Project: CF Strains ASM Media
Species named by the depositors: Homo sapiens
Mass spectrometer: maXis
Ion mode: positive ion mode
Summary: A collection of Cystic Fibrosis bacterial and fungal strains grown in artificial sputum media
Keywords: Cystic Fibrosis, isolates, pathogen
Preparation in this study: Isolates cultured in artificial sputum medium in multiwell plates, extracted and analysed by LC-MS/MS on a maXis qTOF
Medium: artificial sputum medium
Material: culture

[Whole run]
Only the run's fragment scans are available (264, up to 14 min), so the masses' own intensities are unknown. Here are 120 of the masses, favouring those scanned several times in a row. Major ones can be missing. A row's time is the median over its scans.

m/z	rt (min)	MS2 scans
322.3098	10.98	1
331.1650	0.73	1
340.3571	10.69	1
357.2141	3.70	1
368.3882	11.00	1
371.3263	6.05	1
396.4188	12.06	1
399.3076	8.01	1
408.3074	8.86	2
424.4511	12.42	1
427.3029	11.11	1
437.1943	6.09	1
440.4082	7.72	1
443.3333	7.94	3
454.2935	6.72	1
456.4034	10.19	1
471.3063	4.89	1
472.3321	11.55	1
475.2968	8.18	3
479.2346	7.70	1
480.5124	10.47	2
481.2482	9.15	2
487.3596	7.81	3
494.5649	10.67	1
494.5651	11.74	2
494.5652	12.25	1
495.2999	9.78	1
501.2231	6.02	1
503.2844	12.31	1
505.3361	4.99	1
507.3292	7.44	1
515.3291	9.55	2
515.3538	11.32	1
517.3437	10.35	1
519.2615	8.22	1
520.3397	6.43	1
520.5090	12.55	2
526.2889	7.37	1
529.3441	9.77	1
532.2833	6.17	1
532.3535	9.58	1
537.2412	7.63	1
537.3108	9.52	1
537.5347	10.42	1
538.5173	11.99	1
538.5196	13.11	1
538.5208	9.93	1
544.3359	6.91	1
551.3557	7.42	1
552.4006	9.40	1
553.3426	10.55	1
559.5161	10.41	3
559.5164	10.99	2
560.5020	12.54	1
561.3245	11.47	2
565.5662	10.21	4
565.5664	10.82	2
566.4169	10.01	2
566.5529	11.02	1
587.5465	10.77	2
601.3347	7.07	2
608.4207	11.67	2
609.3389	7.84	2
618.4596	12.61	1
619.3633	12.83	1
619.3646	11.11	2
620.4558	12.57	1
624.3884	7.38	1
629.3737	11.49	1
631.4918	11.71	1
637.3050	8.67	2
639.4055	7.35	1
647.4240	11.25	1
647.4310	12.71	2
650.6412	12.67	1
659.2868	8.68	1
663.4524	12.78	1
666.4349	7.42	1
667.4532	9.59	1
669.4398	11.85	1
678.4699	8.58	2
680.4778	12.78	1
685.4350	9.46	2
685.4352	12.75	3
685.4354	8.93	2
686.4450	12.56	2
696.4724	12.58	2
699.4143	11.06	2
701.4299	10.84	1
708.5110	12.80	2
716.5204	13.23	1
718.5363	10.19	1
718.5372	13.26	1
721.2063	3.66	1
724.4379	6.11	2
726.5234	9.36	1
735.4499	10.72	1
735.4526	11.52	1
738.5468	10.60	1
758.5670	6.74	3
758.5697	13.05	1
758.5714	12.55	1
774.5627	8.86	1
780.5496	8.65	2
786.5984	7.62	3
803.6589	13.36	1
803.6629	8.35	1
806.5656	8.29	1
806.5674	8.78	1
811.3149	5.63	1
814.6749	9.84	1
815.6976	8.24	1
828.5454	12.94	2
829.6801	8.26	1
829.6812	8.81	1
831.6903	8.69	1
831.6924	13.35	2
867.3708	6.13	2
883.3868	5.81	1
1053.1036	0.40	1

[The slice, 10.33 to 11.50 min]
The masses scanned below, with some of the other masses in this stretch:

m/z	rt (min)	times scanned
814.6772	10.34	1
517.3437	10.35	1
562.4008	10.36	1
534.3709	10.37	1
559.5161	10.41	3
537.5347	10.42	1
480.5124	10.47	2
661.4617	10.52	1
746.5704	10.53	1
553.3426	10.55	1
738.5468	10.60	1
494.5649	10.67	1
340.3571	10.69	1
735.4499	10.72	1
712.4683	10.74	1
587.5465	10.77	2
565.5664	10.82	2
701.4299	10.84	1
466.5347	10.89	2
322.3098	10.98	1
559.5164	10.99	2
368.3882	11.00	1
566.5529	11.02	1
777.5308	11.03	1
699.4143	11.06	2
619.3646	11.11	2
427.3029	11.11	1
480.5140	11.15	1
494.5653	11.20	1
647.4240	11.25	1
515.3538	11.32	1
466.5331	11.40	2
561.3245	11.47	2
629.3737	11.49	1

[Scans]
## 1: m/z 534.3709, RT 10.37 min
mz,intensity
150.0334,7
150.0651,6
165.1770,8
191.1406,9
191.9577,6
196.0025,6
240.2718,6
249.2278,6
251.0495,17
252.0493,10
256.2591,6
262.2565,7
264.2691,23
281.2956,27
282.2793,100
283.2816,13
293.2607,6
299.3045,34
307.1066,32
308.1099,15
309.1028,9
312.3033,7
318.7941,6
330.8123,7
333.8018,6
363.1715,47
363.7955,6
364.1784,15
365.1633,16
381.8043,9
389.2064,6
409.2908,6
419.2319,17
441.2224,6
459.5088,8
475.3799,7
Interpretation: Ion formula probably C31H53NO4P+. This scan alone may not settle the call.
Peaks: 264.2691 C18H34N+ | 282.2793 C18H36NO+ | 363.1715 C20H28O4P+ | 419.2319 C24H36O4P+

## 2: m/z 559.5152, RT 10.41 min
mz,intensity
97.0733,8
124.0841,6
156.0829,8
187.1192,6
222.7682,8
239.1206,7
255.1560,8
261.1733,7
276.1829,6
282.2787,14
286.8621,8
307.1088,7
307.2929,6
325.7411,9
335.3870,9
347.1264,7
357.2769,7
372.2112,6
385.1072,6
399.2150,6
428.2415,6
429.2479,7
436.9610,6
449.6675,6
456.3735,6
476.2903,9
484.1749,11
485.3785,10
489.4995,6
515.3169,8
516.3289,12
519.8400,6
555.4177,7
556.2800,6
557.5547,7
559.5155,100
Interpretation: Ion formula probably C34H68N2NaO2+. This ion alone may not settle the call.

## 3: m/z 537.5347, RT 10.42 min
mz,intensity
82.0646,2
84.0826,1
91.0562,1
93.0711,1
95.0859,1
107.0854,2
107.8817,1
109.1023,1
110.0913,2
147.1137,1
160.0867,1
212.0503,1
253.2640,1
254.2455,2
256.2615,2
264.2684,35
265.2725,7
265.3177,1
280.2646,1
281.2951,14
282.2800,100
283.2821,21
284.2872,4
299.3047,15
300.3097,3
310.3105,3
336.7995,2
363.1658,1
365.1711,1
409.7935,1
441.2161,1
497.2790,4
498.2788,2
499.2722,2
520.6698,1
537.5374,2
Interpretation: Ion formula probably C34H69N2O2+.
Peaks: 264.2684 C18H34N+ | 281.2951 C18H37N2+ | 282.2800 C18H36NO+ | 299.3047 C18H39N2O+ | 537.5374 C34H69N2O2+ precursor
Possible structures for C34H68N2O2 [M+H]+ (probability): N-[2-(hexadecanoylamino)ethyl]hexadecanamide, CCCCCCCCCCCCCCCC(=O)NCCNC(=O)CCCCCCCCCCCCCCC: 0.33 | N-(2-aminoethyl)-N-hexadecanoylhexadecanamide, CCCCCCCCCCCCCCCC(=O)N(CCN)C(=O)CCCCCCCCCCCCCCC: 0.04 | not listed: 0.63

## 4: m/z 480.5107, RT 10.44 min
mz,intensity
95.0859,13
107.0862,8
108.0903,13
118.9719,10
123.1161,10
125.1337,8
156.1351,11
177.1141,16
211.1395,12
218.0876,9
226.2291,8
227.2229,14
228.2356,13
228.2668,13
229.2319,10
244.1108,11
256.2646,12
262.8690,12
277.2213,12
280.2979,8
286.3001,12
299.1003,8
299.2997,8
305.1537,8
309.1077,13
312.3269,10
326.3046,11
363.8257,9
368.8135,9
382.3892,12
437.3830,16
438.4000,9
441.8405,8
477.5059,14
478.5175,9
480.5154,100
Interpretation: Ion formula probably C32H66NO+. This scan alone may not settle the call.

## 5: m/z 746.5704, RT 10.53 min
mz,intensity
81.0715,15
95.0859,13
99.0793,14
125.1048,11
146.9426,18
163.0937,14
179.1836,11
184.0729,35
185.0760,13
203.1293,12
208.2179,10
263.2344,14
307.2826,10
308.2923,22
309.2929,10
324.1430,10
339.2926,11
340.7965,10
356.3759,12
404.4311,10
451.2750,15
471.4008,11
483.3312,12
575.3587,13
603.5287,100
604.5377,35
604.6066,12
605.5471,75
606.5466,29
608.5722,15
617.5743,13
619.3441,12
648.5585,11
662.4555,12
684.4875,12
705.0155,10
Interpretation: Ion formula probably C41H81NO8P+. Likely class: Glycerophospholipids.
Peaks: 95.0859 C7H11+ | 99.0793 C6H11O+ | 184.0729 C5H15NO4P+ | 203.1293 C10H19O4+ | 308.2923 C20H38NO+ | 471.4008 C28H55O5+ | 604.6066 C40H78NO2+ | 605.5471 C39H73O4+ | 606.5466 C38H72NO4+ | 648.5585 C40H74NO5+

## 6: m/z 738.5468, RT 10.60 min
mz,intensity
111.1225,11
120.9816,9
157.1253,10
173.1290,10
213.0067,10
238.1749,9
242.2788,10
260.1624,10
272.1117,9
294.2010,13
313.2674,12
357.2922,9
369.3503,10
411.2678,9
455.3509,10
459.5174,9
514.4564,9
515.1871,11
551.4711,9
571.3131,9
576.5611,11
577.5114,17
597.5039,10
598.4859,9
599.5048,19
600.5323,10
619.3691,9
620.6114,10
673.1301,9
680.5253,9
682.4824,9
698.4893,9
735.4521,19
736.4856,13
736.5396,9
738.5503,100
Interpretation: Ion formula C40H77NNaO9+; adduct and structure open. This ion alone may not settle the call.

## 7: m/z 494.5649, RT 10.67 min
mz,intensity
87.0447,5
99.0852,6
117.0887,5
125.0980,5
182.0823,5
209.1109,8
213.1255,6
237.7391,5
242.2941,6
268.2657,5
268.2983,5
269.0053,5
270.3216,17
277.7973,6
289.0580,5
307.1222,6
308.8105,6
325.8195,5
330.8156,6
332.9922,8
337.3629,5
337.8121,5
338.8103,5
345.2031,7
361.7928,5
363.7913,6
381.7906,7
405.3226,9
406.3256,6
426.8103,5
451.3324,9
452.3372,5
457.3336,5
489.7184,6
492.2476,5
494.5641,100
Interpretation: Ion formula probably C34H72N+. This scan alone may not settle the call.

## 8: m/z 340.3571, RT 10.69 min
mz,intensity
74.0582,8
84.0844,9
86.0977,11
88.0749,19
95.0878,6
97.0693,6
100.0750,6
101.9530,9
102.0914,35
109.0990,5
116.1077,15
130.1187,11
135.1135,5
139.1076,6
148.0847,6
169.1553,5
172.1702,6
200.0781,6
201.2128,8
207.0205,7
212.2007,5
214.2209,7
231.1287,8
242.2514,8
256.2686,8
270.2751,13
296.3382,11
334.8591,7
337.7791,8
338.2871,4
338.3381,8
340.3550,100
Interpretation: Tentatively amylamine-C17:0, CCCCCCCCCCCCCCCCC(=O)NCCCCC or a related isomer (C22H45NO, [M+H]+).

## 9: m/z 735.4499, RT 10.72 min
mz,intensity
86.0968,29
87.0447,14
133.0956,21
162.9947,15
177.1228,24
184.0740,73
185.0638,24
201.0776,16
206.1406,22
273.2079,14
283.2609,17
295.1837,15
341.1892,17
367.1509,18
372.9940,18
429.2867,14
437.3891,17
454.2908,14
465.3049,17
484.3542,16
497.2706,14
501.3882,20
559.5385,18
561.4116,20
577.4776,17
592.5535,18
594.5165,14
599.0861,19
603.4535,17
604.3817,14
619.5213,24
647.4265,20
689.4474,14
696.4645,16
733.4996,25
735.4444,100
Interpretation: Losses from the precursor: CH2O2 to 689.4474. Low-mass fragments fit 87.0447 C4H7O2+, 86.0968 C5H12N+.

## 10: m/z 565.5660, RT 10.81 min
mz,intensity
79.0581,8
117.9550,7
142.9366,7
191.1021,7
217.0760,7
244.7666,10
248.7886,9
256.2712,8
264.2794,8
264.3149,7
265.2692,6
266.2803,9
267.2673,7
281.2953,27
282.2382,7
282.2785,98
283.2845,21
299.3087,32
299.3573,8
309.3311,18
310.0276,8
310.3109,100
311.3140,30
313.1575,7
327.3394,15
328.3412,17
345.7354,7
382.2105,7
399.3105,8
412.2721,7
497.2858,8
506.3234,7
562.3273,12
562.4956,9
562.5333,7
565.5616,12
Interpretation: Tentatively N-[2-(hexadecanoylamino)ethyl]octadecanamide, CCCCCCCCCCCCCCCCCC(=O)NCCNC(=O)CCCCCCCCCCCCCCC or a related isomer (C36H72N2O2, [M+H]+). This scan alone may not settle the call.
Peaks: 267.2673 C18H35O+ | 281.2953 C18H37N2+ | 282.2785 C18H36NO+ | 310.3109 C20H40NO+ | 327.3394 C20H43N2O+ | 565.5616 C36H73N2O2+ precursor

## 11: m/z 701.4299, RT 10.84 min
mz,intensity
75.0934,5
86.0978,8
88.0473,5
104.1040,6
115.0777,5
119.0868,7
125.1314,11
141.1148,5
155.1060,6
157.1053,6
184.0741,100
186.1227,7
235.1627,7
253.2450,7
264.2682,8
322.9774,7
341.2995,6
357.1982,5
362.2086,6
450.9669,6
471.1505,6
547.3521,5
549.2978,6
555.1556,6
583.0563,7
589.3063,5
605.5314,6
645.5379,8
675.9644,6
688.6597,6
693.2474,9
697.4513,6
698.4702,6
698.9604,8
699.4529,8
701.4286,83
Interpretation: Low-mass fragments fit 125.1314 C9H17+, 119.0868 C9H11+, 86.0978 C5H12N+.

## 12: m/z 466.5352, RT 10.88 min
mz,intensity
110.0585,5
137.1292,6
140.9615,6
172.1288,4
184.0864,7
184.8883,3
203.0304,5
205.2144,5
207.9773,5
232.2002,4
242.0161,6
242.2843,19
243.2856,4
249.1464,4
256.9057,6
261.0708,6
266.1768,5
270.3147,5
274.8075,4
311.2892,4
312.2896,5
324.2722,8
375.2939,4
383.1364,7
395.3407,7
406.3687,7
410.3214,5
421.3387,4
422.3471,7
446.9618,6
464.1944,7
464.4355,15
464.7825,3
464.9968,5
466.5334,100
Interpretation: Ion formula C32H68N+; adduct and structure open.

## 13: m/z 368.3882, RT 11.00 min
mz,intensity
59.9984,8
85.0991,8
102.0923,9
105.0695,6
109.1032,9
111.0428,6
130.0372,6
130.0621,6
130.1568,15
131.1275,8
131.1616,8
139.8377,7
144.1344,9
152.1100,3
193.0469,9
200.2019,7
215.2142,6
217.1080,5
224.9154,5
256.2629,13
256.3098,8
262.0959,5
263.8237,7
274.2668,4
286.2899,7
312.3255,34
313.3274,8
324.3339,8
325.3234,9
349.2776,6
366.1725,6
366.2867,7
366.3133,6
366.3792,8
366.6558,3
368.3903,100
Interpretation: Ion formula probably C24H50NO+.

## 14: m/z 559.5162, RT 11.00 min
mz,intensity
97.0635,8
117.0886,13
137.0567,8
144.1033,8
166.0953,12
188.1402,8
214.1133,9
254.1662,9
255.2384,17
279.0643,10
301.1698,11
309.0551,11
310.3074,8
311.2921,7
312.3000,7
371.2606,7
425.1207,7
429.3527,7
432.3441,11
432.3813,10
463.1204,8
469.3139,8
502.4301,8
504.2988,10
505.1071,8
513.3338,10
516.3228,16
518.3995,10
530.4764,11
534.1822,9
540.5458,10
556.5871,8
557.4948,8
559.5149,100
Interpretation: Ion formula probably C34H68N2NaO2+. This ion alone may not settle the call.

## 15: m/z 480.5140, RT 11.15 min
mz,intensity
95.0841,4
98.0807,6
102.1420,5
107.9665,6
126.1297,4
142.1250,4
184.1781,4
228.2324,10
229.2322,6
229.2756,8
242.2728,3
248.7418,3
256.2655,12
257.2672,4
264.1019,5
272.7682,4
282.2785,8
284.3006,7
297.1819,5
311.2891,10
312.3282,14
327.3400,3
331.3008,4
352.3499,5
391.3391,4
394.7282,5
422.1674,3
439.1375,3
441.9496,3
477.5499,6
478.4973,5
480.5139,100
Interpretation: Ion formula probably C32H66NO+.

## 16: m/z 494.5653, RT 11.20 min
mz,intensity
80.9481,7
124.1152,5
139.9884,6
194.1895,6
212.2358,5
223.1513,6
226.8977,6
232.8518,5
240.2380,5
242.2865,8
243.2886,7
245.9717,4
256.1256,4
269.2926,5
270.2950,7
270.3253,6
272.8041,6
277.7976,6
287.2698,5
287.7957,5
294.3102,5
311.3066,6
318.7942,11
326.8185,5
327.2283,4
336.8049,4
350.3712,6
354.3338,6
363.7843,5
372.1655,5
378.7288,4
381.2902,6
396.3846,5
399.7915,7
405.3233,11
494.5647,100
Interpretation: Ion formula probably C34H72N+.

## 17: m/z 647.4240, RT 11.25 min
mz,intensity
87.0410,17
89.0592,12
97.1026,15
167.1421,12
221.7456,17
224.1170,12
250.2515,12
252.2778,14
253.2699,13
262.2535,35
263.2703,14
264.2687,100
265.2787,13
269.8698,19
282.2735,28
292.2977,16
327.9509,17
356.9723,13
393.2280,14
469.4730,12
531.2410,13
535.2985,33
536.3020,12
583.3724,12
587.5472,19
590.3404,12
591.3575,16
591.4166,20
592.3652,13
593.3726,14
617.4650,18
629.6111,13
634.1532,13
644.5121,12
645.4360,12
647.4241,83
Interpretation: Losses from the precursor: C4H8 to 591.3575. Low-mass fragments fit 97.1026 C7H13+, 89.0592 C4H9O2+.

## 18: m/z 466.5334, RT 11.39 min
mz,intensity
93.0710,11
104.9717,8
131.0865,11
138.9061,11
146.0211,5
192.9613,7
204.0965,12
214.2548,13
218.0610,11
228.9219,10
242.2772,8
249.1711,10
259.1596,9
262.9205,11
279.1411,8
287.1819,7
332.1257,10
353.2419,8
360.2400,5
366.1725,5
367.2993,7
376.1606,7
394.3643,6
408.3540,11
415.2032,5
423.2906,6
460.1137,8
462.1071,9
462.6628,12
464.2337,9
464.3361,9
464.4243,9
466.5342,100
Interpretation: Ion formula C32H68N+; adduct and structure open. This scan alone may not settle the call.

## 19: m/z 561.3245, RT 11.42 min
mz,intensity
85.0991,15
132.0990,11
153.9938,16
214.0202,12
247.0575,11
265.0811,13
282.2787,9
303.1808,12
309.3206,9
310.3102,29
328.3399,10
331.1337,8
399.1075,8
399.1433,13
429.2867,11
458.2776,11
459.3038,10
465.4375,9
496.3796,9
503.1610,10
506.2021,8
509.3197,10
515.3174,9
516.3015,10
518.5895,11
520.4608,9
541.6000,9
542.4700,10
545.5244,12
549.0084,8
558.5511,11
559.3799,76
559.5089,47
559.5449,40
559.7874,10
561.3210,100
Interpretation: Losses from the precursor: CH3NO to 516.3015, CH2O2 to 515.3174.

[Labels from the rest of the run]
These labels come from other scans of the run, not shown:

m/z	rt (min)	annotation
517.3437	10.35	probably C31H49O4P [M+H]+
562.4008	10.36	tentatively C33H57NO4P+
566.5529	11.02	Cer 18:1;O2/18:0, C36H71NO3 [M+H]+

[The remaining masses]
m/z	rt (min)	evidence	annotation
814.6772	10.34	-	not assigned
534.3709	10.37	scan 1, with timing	probably [M+NH4]+ of the molecule that gives 517.3437 (C31H49O4P)
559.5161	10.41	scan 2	tentatively C34H68N2NaO2+
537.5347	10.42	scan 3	tentatively C34H69N2O2+
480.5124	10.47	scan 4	tentatively C32H66NO+
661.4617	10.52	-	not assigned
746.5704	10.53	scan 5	tentatively C41H81NO8P+
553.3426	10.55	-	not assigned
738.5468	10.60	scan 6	probably C40H77NNaO9+
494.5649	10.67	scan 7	tentatively C34H72N+
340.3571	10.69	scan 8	tentatively amylamine-C17:0 or an isomer, C22H45NO [M+H]+
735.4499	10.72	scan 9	not assigned
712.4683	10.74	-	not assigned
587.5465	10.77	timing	probably [M+Na]+ of the molecule that gives 565.5664 (tentatively N-[2-(hexadecanoylamino)ethyl]octadecanamide or an isomer), usually a lab contaminant
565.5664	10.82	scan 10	tentatively N-[2-(hexadecanoylamino)ethyl]octadecanamide or an isomer, C36H72N2O2 [M+H]+, usually a lab contaminant
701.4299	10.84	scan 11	not assigned
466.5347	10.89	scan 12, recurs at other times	probably C32H68N+ (perhaps background, or a peak's tail)
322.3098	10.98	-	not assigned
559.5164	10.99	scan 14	tentatively C34H68N2NaO2+
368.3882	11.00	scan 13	tentatively C24H50NO+
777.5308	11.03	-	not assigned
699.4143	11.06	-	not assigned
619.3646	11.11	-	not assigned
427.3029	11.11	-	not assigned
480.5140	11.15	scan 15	tentatively C32H66NO+
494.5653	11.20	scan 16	tentatively C34H72N+
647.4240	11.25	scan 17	not assigned
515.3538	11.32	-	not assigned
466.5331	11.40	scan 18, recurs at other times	probably C32H68N+ (perhaps background, or a peak's tail)
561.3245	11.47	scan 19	not assigned
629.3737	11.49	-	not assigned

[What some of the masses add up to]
- At 10.35 min, 2 masses probably come from one molecule, C31H49O4P: 517.3437 [M+H]+ and 534.3709 [M+NH4]+.
- At 10.82 min, 2 masses probably come from one molecule, tentatively N-[2-(hexadecanoylamino)ethyl]octadecanamide or an isomer (C36H72N2O2), usually a lab contaminant: 565.5664 [M+H]+ and 587.5465 [M+Na]+.